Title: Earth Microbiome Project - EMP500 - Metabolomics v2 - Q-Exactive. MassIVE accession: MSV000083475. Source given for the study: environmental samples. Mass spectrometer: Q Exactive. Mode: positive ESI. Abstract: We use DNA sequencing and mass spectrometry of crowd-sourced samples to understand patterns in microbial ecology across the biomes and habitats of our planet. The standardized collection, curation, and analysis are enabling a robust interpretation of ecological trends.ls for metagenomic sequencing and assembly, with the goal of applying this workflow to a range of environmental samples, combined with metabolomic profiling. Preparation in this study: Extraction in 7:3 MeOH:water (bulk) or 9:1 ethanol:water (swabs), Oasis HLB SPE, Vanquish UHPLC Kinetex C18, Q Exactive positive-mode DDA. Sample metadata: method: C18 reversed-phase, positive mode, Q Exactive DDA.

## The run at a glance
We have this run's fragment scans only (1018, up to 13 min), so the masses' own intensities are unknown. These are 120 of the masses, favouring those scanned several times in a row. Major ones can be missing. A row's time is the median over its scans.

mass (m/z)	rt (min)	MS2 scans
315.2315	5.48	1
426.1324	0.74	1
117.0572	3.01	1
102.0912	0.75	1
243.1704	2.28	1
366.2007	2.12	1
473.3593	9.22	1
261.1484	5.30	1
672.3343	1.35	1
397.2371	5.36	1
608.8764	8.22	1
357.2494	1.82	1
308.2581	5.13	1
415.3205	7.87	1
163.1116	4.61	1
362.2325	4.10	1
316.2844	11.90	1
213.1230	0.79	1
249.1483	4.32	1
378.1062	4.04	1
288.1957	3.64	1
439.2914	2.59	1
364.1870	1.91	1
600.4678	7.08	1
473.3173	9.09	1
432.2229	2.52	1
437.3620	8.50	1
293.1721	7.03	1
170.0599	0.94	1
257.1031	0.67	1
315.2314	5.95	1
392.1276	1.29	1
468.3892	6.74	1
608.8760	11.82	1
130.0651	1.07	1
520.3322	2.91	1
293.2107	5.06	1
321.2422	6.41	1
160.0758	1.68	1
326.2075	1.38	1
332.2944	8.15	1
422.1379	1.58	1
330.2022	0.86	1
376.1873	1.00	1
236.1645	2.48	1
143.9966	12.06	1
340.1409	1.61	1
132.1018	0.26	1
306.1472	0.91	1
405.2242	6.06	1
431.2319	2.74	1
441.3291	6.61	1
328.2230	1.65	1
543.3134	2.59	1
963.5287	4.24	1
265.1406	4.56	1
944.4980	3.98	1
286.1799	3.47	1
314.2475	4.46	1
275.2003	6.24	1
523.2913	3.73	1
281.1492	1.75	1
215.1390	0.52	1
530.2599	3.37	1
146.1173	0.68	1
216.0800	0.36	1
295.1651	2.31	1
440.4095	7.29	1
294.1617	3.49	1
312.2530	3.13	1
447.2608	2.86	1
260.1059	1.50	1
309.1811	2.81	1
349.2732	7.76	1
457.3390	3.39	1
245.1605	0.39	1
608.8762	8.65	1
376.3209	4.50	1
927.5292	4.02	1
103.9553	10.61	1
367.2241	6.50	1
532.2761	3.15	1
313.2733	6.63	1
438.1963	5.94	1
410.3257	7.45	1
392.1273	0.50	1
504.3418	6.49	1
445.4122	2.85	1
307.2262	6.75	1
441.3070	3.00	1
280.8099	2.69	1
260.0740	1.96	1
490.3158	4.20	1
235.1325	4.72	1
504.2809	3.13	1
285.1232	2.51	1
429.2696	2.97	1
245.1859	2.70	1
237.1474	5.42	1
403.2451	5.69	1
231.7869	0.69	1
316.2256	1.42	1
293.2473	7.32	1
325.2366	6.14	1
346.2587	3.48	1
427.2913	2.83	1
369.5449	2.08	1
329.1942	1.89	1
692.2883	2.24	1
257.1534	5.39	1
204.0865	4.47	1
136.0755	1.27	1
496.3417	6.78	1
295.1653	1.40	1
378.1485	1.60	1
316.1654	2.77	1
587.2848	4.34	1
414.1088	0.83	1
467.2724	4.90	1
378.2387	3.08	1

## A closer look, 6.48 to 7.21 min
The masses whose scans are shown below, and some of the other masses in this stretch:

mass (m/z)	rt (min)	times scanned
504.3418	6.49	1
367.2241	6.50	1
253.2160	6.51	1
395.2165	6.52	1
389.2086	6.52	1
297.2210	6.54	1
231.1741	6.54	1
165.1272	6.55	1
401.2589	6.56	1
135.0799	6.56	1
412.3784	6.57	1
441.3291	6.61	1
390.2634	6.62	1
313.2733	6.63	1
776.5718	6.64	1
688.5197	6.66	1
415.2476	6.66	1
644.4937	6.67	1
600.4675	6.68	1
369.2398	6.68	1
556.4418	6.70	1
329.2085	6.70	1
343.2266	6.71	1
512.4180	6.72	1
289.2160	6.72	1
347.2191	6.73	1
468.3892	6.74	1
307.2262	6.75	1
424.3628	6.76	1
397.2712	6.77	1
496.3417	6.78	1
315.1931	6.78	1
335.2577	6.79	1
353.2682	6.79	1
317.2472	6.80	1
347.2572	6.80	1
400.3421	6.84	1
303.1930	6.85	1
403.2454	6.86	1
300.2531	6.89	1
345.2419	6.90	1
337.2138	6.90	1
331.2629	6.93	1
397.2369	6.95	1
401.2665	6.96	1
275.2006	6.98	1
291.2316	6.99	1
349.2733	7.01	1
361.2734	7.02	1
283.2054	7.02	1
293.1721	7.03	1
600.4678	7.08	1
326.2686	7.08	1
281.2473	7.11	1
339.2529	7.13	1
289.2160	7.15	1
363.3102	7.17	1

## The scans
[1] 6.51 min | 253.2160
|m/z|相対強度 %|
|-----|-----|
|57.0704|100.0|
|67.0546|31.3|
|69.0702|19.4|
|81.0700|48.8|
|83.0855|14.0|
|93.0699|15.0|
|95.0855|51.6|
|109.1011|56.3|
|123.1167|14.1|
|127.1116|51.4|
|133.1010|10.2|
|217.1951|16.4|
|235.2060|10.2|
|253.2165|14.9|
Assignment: The ion is C16H29O2+. (p = 1.00).
Fragment ions: 57.0704 C4H9+ loss of C12H20O2; 67.0546 C5H7+ loss of C11H22O2; 69.0702 C5H9+ loss of C11H20O2; 81.0700 C6H9+ loss of C10H20O2; 83.0855 C6H11+ loss of C10H18O2; 93.0699 C7H9+ loss of C9H20O2; 95.0855 C7H11+ loss of C9H18O2; 109.1011 C8H13+ loss of C8H16O2; 123.1167 C9H15+ loss of C7H14O2; 127.1116 C8H15O+ loss of C8H14O; 133.1010 C10H13+; 217.1951 C16H25+ loss of 2 H2O; 235.2060 C16H27O+ loss of H2O; 253.2165 precursor

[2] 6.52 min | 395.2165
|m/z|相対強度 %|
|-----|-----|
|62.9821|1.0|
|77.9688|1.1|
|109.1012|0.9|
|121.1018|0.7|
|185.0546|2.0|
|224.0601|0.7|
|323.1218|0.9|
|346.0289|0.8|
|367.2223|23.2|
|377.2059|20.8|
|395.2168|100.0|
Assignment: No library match. No confident formula. Mass differences fit H2O to 377.2059, CO to 367.2223.

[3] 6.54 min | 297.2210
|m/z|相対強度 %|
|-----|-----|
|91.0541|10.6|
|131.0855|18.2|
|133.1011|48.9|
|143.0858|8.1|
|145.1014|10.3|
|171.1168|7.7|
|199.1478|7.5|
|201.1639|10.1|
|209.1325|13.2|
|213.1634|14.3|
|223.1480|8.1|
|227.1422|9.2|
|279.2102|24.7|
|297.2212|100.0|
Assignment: The ion is C21H29O+. (p = 0.99).
Fragment ions: 91.0541 C7H7+; 131.0855 C10H11+ loss of C11H18O; 133.1011 C10H13+ loss of C11H16O; 143.0858 C11H11+ loss of C10H18O; 145.1014 C11H13+ loss of C10H16O; 171.1168 C13H15+ loss of C8H14O; 199.1478 C15H19+ loss of C6H10O; 201.1639 C15H21+ loss of C6H8O; 209.1325 C16H17+ loss of C5H12O; 213.1634 C16H21+ loss of C5H8O; 223.1480 C17H19+ loss of C4H10O; 227.1422 C16H19O+ loss of C5H10; 279.2102 C21H27+ loss of H2O; 297.2212 precursor

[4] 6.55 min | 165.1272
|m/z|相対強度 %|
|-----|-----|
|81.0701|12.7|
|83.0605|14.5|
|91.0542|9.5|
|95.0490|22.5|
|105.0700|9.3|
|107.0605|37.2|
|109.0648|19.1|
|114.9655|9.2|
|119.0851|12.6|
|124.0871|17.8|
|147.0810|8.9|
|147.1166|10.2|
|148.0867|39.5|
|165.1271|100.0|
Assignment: The ion is C11H17O+.

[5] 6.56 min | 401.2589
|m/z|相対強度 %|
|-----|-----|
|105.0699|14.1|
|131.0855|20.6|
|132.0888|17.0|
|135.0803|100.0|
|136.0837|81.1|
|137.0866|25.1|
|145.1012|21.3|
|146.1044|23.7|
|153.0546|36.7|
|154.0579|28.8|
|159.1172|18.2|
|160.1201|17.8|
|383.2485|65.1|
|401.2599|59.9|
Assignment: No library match. No confident formula. Mass differences fit H2O to 383.2485. Fragments with one fitting formula: 159.1172 C12H15+, 153.0546 C8H9O3+, 145.1012 C11H13+, 135.0803 C9H11O+, 131.0855 C10H11+, 105.0699 C8H9+.

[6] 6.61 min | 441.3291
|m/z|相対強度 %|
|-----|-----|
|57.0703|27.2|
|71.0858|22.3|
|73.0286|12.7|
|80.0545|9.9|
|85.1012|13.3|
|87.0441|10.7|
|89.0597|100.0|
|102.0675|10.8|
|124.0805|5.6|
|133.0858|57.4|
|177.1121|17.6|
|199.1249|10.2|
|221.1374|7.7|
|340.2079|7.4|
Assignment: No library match. No confident formula. Fragments with one fitting formula: 133.0858 C6H13O3+, 89.0597 C4H9O2+, 87.0441 C4H7O2+, 85.1012 C6H13+, 73.0286 C3H5O2+, 71.0858 C5H11+, 57.0703 C4H9+.

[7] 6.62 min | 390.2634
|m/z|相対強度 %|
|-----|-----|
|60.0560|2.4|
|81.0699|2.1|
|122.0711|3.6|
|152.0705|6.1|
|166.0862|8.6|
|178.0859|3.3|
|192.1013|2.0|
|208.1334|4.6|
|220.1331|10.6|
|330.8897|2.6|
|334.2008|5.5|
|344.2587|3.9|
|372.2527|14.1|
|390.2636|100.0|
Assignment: Likely formula C23H35NO4 ([M+H]+, ion C23H36NO4+). (p = 0.89).
Fragment ions: 81.0699 C6H9+; 152.0705 C8H10NO2+; 166.0862 C9H12NO2+; 178.0859 C10H12NO2+; 192.1013 C11H14NO2+ loss of C12H22O2; 208.1334 C12H18NO2+ loss of C11H18O2; 220.1331 C13H18NO2+ loss of C10H18O2; 334.2008 C19H28NO4+ loss of C4H8; 344.2587 C22H34NO2+ loss of CH2O2; 372.2527 C23H34NO3+ loss of H2O; 390.2636 precursor

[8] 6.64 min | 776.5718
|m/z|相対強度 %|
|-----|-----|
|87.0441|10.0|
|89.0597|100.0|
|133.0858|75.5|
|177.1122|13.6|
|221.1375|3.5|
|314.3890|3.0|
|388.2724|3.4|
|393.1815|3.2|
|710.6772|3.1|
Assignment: Tentative composition C38H82NO14+. (p = 0.50).
Structure candidates for C38H78O14 [M+NH4]+, most likely first: CCCCCCCCCCCCOCCOCCOCCOCCOCCOCCOCCOCCOCCOCCOCCOCCOCCO: 42%; other: 58%
Fragment ions: 87.0441 C4H7O2+; 89.0597 C4H9O2+; 133.0858 C6H13O3+; 177.1122 C8H17O4+

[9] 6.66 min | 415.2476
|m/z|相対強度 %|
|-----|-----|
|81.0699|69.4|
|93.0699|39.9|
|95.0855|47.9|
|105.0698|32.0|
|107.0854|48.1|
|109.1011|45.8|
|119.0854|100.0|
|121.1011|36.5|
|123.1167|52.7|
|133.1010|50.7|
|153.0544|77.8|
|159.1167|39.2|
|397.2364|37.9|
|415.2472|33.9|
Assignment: Likely formula C25H34O5 ([M+H]+, ion C25H35O5+). (p = 0.93). Class: Prenol lipids.
Fragment ions: 81.0699 C6H9+; 93.0699 C7H9+; 95.0855 C7H11+; 105.0698 C8H9+; 107.0854 C8H11+; 109.1011 C8H13+; 119.0854 C9H11+; 121.1011 C9H13+; 123.1167 C9H15+; 133.1010 C10H13+; 153.0544 C8H9O3+; 159.1167 C12H15+; 397.2364 C25H33O4+ loss of H2O; 415.2472 precursor

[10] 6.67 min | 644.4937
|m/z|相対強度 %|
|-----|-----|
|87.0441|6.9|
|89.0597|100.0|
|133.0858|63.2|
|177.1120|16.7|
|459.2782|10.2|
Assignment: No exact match. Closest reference: Polidocanol, CCCCCCCCCCCCOCCOCCOCCOCCOCCOCCOCCOCCOCCO ([M+NH4]+ 600.4681), shifted by +44.0262 (+C2H4O). Formula C32H66O11, [M+NH4]+. The formula is firmer than the structure.
Fragment ions: 87.0441 C4H7O2+; 89.0597 C4H9O2+; 133.0858 C6H13O3+; 177.1120 C8H17O4+; 459.2782 C20H43O11+ loss of C12H27N

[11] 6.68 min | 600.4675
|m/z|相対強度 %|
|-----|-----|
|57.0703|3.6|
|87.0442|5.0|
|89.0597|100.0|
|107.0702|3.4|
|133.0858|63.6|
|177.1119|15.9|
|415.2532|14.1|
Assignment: Likely Polidocanol, CCCCCCCCCCCCOCCOCCOCCOCCOCCOCCOCCOCCOCCO or a close isomer (C30H62O10, [M+NH4]+). (p = 0.86). Class: Organooxygen compounds.
Fragment ions: 87.0442 C4H7O2+; 89.0597 C4H9O2+; 133.0858 C6H13O3+; 177.1119 C8H17O4+; 415.2532 C18H39O10+ loss of C12H27N

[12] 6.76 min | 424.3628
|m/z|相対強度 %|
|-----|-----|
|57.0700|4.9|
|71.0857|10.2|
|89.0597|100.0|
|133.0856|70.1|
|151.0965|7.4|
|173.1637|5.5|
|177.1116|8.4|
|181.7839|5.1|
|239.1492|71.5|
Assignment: Likely Laureth-5, CCCCCCCCCCCCOCCOCCOCCOCCOCCO or a close isomer (C22H46O6, [M+NH4]+). (p = 0.77).
Structure candidates for C22H46O6 [M+NH4]+, most likely first: Laureth-5, CCCCCCCCCCCCOCCOCCOCCOCCOCCO: 48%; CCCCCCCCCCC(C)OCCOCCOCCOCCOCCO: 17%; CCCCCCCCCC(CC)OCCOCCOCCOCCOCCO: 9%; CCCCCCCC(CCCC)OCCOCCOCCOCCOCCO: 4%; other: 22%
Fragment ions: 57.0700 C4H9+; 71.0857 C5H11+; 151.0965 C6H15O4+; 239.1492 C10H23O6+ loss of C12H27N

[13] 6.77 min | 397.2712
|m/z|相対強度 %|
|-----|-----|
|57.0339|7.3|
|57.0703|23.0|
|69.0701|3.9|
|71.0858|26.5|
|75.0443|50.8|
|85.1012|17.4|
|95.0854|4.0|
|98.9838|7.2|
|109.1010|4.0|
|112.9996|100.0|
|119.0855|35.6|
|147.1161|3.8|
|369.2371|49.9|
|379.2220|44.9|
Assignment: Likely formula C19H41O6P ([M+H]+, ion C19H42O6P+). (p = 0.89). Class: Glycerophospholipids.
Structure candidates for C19H41O6P [M+H]+, most likely first: CCCCCCCCCCCCCCCOCC(O)COP(=O)(O)OC (in silico): 13%; other: 87%
Fragment ions: 57.0339 C3H5O+; 57.0703 C4H9+; 71.0858 C5H11+; 75.0443 C3H7O2+; 85.1012 C6H13+; 98.9838 H4O4P+; 112.9996 CH6O4P+; 119.0855 C9H11+

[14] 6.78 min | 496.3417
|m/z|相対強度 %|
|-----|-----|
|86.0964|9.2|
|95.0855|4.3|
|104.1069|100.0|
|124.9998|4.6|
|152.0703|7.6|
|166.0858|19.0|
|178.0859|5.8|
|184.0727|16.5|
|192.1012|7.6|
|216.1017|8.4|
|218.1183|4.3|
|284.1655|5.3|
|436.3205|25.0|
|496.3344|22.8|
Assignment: Tentative composition C31H46NO4+. (p = 0.77).
Fragment ions: 86.0964 C5H12N+; 95.0855 C7H11+; 104.1069 C5H14NO+; 152.0703 C8H10NO2+; 166.0858 C9H12NO2+; 178.0859 C10H12NO2+; 192.1012 C11H14NO2+; 216.1017 C13H14NO2+; 218.1183 C13H16NO2+; 436.3205 C29H42NO2+ loss of C2H4O2

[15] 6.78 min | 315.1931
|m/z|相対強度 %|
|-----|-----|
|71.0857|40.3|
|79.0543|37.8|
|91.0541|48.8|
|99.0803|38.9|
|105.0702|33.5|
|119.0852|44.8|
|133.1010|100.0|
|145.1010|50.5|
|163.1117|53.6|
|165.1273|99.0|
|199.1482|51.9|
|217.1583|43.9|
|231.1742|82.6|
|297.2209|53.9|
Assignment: The ion is C18H28NaO3+. Another ion of the same compound would help confirm this. (p = 0.93).
Fragment ions: 71.0857 C5H11+; 79.0543 C6H7+; 91.0541 C7H7+; 99.0803 C6H11O+; 105.0702 C8H9+; 119.0852 C9H11+ loss of C9H17NaO3; 133.1010 C10H13+ loss of C8H15NaO3; 145.1010 C11H13+ loss of C7H15NaO3; 163.1117 C11H15O+ loss of C7H13NaO2; 165.1273 C11H17O+ loss of C7H11NaO2; 199.1482 C15H19+; 217.1583 C15H21O+ loss of C3H7NaO2; 231.1742 C16H23O+ loss of C2H5NaO2

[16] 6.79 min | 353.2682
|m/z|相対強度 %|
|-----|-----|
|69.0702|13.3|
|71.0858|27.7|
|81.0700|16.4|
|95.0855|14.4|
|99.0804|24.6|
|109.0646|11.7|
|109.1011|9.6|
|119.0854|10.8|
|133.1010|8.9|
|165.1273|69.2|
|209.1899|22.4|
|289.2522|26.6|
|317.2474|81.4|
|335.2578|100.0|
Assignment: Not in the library, but it fragments like FA 18:2;O offset by +56.0262 = +C3H4O. That gives C21H36O4 ([M+H]+). Treat the relationship as a lead only.
Fragment ions: 81.0700 C6H9+; 95.0855 C7H11+; 99.0804 C6H11O+; 109.1011 C8H13+; 119.0854 C9H11+; 133.1010 C10H13+; 165.1273 C11H17O+ loss of C10H20O3; 289.2522 C20H33O+ loss of CH2O2 + H2O; 317.2474 C21H33O2+ loss of 2 H2O; 335.2578 C21H35O3+ loss of H2O

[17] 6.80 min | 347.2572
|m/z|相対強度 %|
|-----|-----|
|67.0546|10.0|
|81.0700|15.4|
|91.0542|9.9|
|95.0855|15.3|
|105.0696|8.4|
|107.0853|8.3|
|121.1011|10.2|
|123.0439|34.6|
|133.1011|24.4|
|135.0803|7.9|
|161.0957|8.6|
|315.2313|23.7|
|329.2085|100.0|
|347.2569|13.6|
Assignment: Tentative composition C22H35O3+. A better scan would help confirm this. (p = 0.81).
Fragment ions: 67.0546 C5H7+; 81.0700 C6H9+; 91.0542 C7H7+; 95.0855 C7H11+; 105.0696 C8H9+; 107.0853 C8H11+; 121.1011 C9H13+; 123.0439 C7H7O2+; 133.1011 C10H13+; 135.0803 C9H11O+; 161.0957 C11H13O+ loss of C11H22O2; 315.2313 C21H31O2+ loss of CH4O; 347.2569 precursor

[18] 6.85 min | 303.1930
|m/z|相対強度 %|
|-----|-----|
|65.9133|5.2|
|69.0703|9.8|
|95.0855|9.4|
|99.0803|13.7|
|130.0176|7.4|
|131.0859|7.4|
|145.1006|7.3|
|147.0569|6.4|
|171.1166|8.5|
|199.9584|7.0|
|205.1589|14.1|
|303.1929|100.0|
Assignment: Likely formula C17H28O3 ([M+Na]+, ion C17H28NaO3+). A better scan would help confirm this. (p = 0.72).
Fragment ions: 69.0703 C5H9+; 95.0855 C7H11+; 99.0803 C6H11O+; 131.0859 C10H11+; 145.1006 C11H13+; 205.1589 C14H21O+ loss of C3H7NaO2; 303.1929 precursor

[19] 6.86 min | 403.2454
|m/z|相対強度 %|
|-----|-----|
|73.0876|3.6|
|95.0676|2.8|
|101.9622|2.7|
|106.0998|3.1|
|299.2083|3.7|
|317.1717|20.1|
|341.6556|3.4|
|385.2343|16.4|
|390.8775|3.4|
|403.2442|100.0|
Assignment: Likely formula C22H36O5 ([M+Na]+, ion C22H36NaO5+). (p = 0.86).
Structure candidates for C22H36O5 [M+Na]+, most likely first: Limaprost, CCCCC(C)CC(O)C=CC1C(O)CC(=O)C1CCCCC=CC(=O)O: 33%; CCCCCC(O)C=CC1C(CC=CCCCC(=O)O)C(=O)C(C)(C)C1O: 6%; 20-ethyl Prostaglandin E2, CCCCCCCC(O)C=CC1C(O)CC(=O)C1CC=CCCCC(=O)O: 4%; other: 57%
Fragment ions: 317.1717 C17H26NaO4+ loss of C5H10O; 385.2343 C22H34NaO4+ loss of H2O; 403.2442 precursor

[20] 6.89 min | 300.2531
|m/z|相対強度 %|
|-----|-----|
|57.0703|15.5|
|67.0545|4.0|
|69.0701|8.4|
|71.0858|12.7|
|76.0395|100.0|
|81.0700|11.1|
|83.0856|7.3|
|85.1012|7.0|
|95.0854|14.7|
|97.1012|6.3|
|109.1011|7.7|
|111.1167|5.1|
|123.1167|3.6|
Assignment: Likely formula C17H33NO3 ([M+H]+, ion C17H34NO3+). (p = 0.99). Class: Carboxylic acids and derivatives.
Fragment ions: 57.0703 C4H9+; 67.0545 C5H7+; 69.0701 C5H9+; 71.0858 C5H11+; 76.0395 C2H6NO2+; 81.0700 C6H9+; 83.0856 C6H11+; 85.1012 C6H13+; 95.0854 C7H11+; 97.1012 C7H13+; 109.1011 C8H13+ loss of C9H21NO3; 111.1167 C8H15+ loss of C9H19NO3

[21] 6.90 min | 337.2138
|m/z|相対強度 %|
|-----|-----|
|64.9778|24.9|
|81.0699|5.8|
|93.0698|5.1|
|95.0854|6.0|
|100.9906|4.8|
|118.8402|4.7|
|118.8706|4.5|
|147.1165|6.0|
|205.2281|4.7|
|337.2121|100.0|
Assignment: The ion is C21H30NaO2+. Another ion of the same compound would help confirm this.

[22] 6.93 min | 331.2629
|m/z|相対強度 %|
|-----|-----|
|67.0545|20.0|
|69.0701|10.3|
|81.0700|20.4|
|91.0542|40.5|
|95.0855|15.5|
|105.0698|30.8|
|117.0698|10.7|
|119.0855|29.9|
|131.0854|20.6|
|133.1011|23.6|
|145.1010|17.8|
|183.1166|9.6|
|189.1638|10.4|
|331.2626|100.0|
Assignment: Likely formula C22H34O2 ([M+H]+, ion C22H35O2+). (p = 0.81).
Fragment ions: 67.0545 C5H7+; 69.0701 C5H9+; 81.0700 C6H9+; 91.0542 C7H7+; 95.0855 C7H11+; 105.0698 C8H9+; 117.0698 C9H9+; 119.0855 C9H11+; 131.0854 C10H11+; 133.1011 C10H13+ loss of C12H22O2; 145.1010 C11H13+ loss of C11H22O2; 189.1638 C14H21+ loss of C8H14O2; 331.2626 precursor

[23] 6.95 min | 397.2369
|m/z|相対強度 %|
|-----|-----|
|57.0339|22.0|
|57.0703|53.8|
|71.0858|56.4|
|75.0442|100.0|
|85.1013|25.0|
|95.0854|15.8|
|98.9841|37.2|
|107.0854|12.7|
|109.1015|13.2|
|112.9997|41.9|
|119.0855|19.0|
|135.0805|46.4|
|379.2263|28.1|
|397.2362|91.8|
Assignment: The ion is C25H33O4+. A better scan would help confirm this. (p = 0.98).
Fragment ions: 57.0339 C3H5O+; 57.0703 C4H9+; 71.0858 C5H11+; 75.0442 C3H7O2+; 85.1013 C6H13+; 95.0854 C7H11+; 107.0854 C8H11+; 109.1015 C8H13+; 119.0855 C9H11+; 135.0805 C9H11O+; 379.2263 C25H31O3+ loss of H2O; 397.2362 precursor

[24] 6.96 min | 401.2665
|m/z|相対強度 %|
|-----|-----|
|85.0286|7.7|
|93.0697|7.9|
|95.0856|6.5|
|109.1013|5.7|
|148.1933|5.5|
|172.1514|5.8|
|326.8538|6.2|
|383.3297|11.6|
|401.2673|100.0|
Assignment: The ion is C23H38NaO4+. Another ion of the same compound would help confirm this.

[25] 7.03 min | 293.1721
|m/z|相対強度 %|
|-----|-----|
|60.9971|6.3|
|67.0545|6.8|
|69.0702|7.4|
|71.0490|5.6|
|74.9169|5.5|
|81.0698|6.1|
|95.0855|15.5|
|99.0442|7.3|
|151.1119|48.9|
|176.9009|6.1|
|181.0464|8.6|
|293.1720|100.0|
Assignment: Tentative composition C15H26NaO4+. A better scan would help confirm this. (p = 0.90).
Fragment ions: 67.0545 C5H7+; 69.0702 C5H9+; 71.0490 C4H7O+; 81.0698 C6H9+; 95.0855 C7H11+ loss of C8H15NaO4; 99.0442 C5H7O2+ loss of C10H19NaO2; 151.1119 C10H15O+ loss of C5H11NaO3; 181.0464 C7H10NaO4+ loss of C8H16; 293.1720 precursor

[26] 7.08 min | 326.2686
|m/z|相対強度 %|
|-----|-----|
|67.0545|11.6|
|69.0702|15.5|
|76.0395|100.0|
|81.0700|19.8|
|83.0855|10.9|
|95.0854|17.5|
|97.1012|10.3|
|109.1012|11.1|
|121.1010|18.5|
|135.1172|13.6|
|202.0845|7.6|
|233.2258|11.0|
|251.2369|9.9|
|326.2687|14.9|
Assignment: Likely the lipid FA 17:1 amide of glycine (C19H35NO3, [M+H]+). (p = 0.76).
Fragment ions: 67.0545 C5H7+; 69.0702 C5H9+; 76.0395 C2H6NO2+; 81.0700 C6H9+; 83.0855 C6H11+; 95.0854 C7H11+; 97.1012 C7H13+; 109.1012 C8H13+; 121.1010 C9H13+; 135.1172 C10H15+ loss of C9H21NO3; 233.2258 C17H29+ loss of C2H7NO3; 251.2369 C17H31O+ loss of C2H5NO2; 326.2687 precursor

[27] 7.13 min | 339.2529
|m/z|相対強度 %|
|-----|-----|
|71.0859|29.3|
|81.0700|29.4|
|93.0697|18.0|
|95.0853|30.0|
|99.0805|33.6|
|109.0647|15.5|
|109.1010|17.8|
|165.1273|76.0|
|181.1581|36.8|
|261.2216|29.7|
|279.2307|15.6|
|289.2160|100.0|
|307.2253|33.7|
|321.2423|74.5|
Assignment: Likely formula C20H34O4 ([M+H]+, ion C20H35O4+). (p = 0.96).
Fragment ions: 71.0859 C5H11+; 81.0700 C6H9+; 93.0697 C7H9+; 95.0853 C7H11+; 99.0805 C6H11O+; 109.0647 C7H9O+; 109.1010 C8H13+; 165.1273 C11H17O+ loss of C9H18O3; 181.1581 C12H21O+ loss of C8H14O3; 261.2216 C18H29O+ loss of C2H6O3; 279.2307 C18H31O2+ loss of C2H4O2; 289.2160 C19H29O2+; 321.2423 C20H33O3+ loss of H2O

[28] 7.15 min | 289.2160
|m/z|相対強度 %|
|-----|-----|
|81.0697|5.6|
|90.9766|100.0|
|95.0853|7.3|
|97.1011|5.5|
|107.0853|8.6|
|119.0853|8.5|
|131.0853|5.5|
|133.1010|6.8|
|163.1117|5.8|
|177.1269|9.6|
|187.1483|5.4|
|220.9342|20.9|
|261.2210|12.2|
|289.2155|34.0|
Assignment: The ion is C19H29O2+. A better scan would help confirm this. Much of the strong signal is not assigned to this ion.

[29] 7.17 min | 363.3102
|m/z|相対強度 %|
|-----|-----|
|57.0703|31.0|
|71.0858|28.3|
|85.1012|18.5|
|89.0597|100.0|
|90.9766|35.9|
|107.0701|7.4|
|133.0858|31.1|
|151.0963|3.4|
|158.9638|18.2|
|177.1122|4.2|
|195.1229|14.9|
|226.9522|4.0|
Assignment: [M+H]+ of C20H42O5; a weak lead is 3,6,9,12-Tetraoxatetracosan-1-ol, CCCCCCCCCCCCOCCOCCOCCOCCO or something close to it. (p = 0.60).
Fragment ions: 57.0703 C4H9+; 71.0858 C5H11+; 85.1012 C6H13+; 107.0701 C4H11O3+; 195.1229 C8H19O5+ loss of C12H24

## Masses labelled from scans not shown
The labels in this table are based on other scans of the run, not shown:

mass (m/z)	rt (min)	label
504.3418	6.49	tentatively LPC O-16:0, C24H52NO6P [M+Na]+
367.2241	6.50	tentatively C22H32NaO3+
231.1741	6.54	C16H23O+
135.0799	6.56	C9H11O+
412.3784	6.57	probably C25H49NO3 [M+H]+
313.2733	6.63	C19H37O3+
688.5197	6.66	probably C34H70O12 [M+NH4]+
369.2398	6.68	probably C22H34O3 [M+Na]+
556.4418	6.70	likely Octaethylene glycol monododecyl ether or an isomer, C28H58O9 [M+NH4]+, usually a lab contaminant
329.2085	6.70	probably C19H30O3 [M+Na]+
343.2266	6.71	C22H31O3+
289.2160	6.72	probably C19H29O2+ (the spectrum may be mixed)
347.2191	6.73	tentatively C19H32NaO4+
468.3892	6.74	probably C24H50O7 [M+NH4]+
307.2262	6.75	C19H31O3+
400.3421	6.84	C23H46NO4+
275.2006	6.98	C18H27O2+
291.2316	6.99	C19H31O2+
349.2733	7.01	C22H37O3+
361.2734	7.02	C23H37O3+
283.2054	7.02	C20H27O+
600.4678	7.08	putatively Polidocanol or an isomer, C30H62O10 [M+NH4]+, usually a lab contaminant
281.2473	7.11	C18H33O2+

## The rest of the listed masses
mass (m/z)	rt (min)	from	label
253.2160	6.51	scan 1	C16H29O2+
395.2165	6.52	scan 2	unknown
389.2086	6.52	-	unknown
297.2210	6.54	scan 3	C21H29O+
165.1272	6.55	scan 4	probably C11H17O+
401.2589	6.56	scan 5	unknown
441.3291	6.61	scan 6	unknown
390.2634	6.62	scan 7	probably C23H35NO4 [M+H]+
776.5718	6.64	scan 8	tentatively C38H82NO14+
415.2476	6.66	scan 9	probably C25H34O5 [M+H]+
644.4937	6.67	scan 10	probably C32H66O11 [M+NH4]+
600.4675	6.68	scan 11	likely Polidocanol or an isomer, C30H62O10 [M+NH4]+, usually a lab contaminant
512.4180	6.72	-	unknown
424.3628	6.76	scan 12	likely Laureth-5 or an isomer, C22H46O6 [M+NH4]+, usually a lab contaminant
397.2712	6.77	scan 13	probably C19H41O6P [M+H]+
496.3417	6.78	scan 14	tentatively C31H46NO4+
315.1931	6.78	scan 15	probably C18H28NaO3+
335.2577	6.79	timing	probably [M+H-H2O]+ of the molecule that gives 353.2682 (C21H36O4)
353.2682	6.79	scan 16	probably C21H36O4 [M+H]+
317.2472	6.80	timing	probably [M+H-2H2O]+ of the molecule that gives 353.2682 (C21H36O4)
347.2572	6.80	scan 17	tentatively C22H35O3+
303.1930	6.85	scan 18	probably C17H28O3 [M+Na]+
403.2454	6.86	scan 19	probably C22H36O5 [M+Na]+
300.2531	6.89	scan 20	probably C17H33NO3 [M+H]+
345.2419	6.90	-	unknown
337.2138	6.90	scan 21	probably C21H30NaO2+
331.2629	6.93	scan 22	probably C22H34O2 [M+H]+
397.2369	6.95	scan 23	probably C25H33O4+
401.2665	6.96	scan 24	probably C23H38NaO4+
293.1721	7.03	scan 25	tentatively C15H26NaO4+
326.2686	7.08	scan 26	likely FA 17:1 amide of glycine, C19H35NO3 [M+H]+
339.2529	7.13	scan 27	probably C20H34O4 [M+H]+
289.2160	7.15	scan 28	probably C19H29O2+ (the spectrum may be mixed)
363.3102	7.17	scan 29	tentatively 3,6,9,12-Tetraoxatetracosan-1-ol or an isomer, C20H42O5 [M+H]+, usually a lab contaminant

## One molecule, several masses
- At 6.79 min, 3 masses probably come from one molecule, C21H36O4: 353.2682 [M+H]+, 335.2577 [M+H-H2O]+ and 317.2472 [M+H-2H2O]+.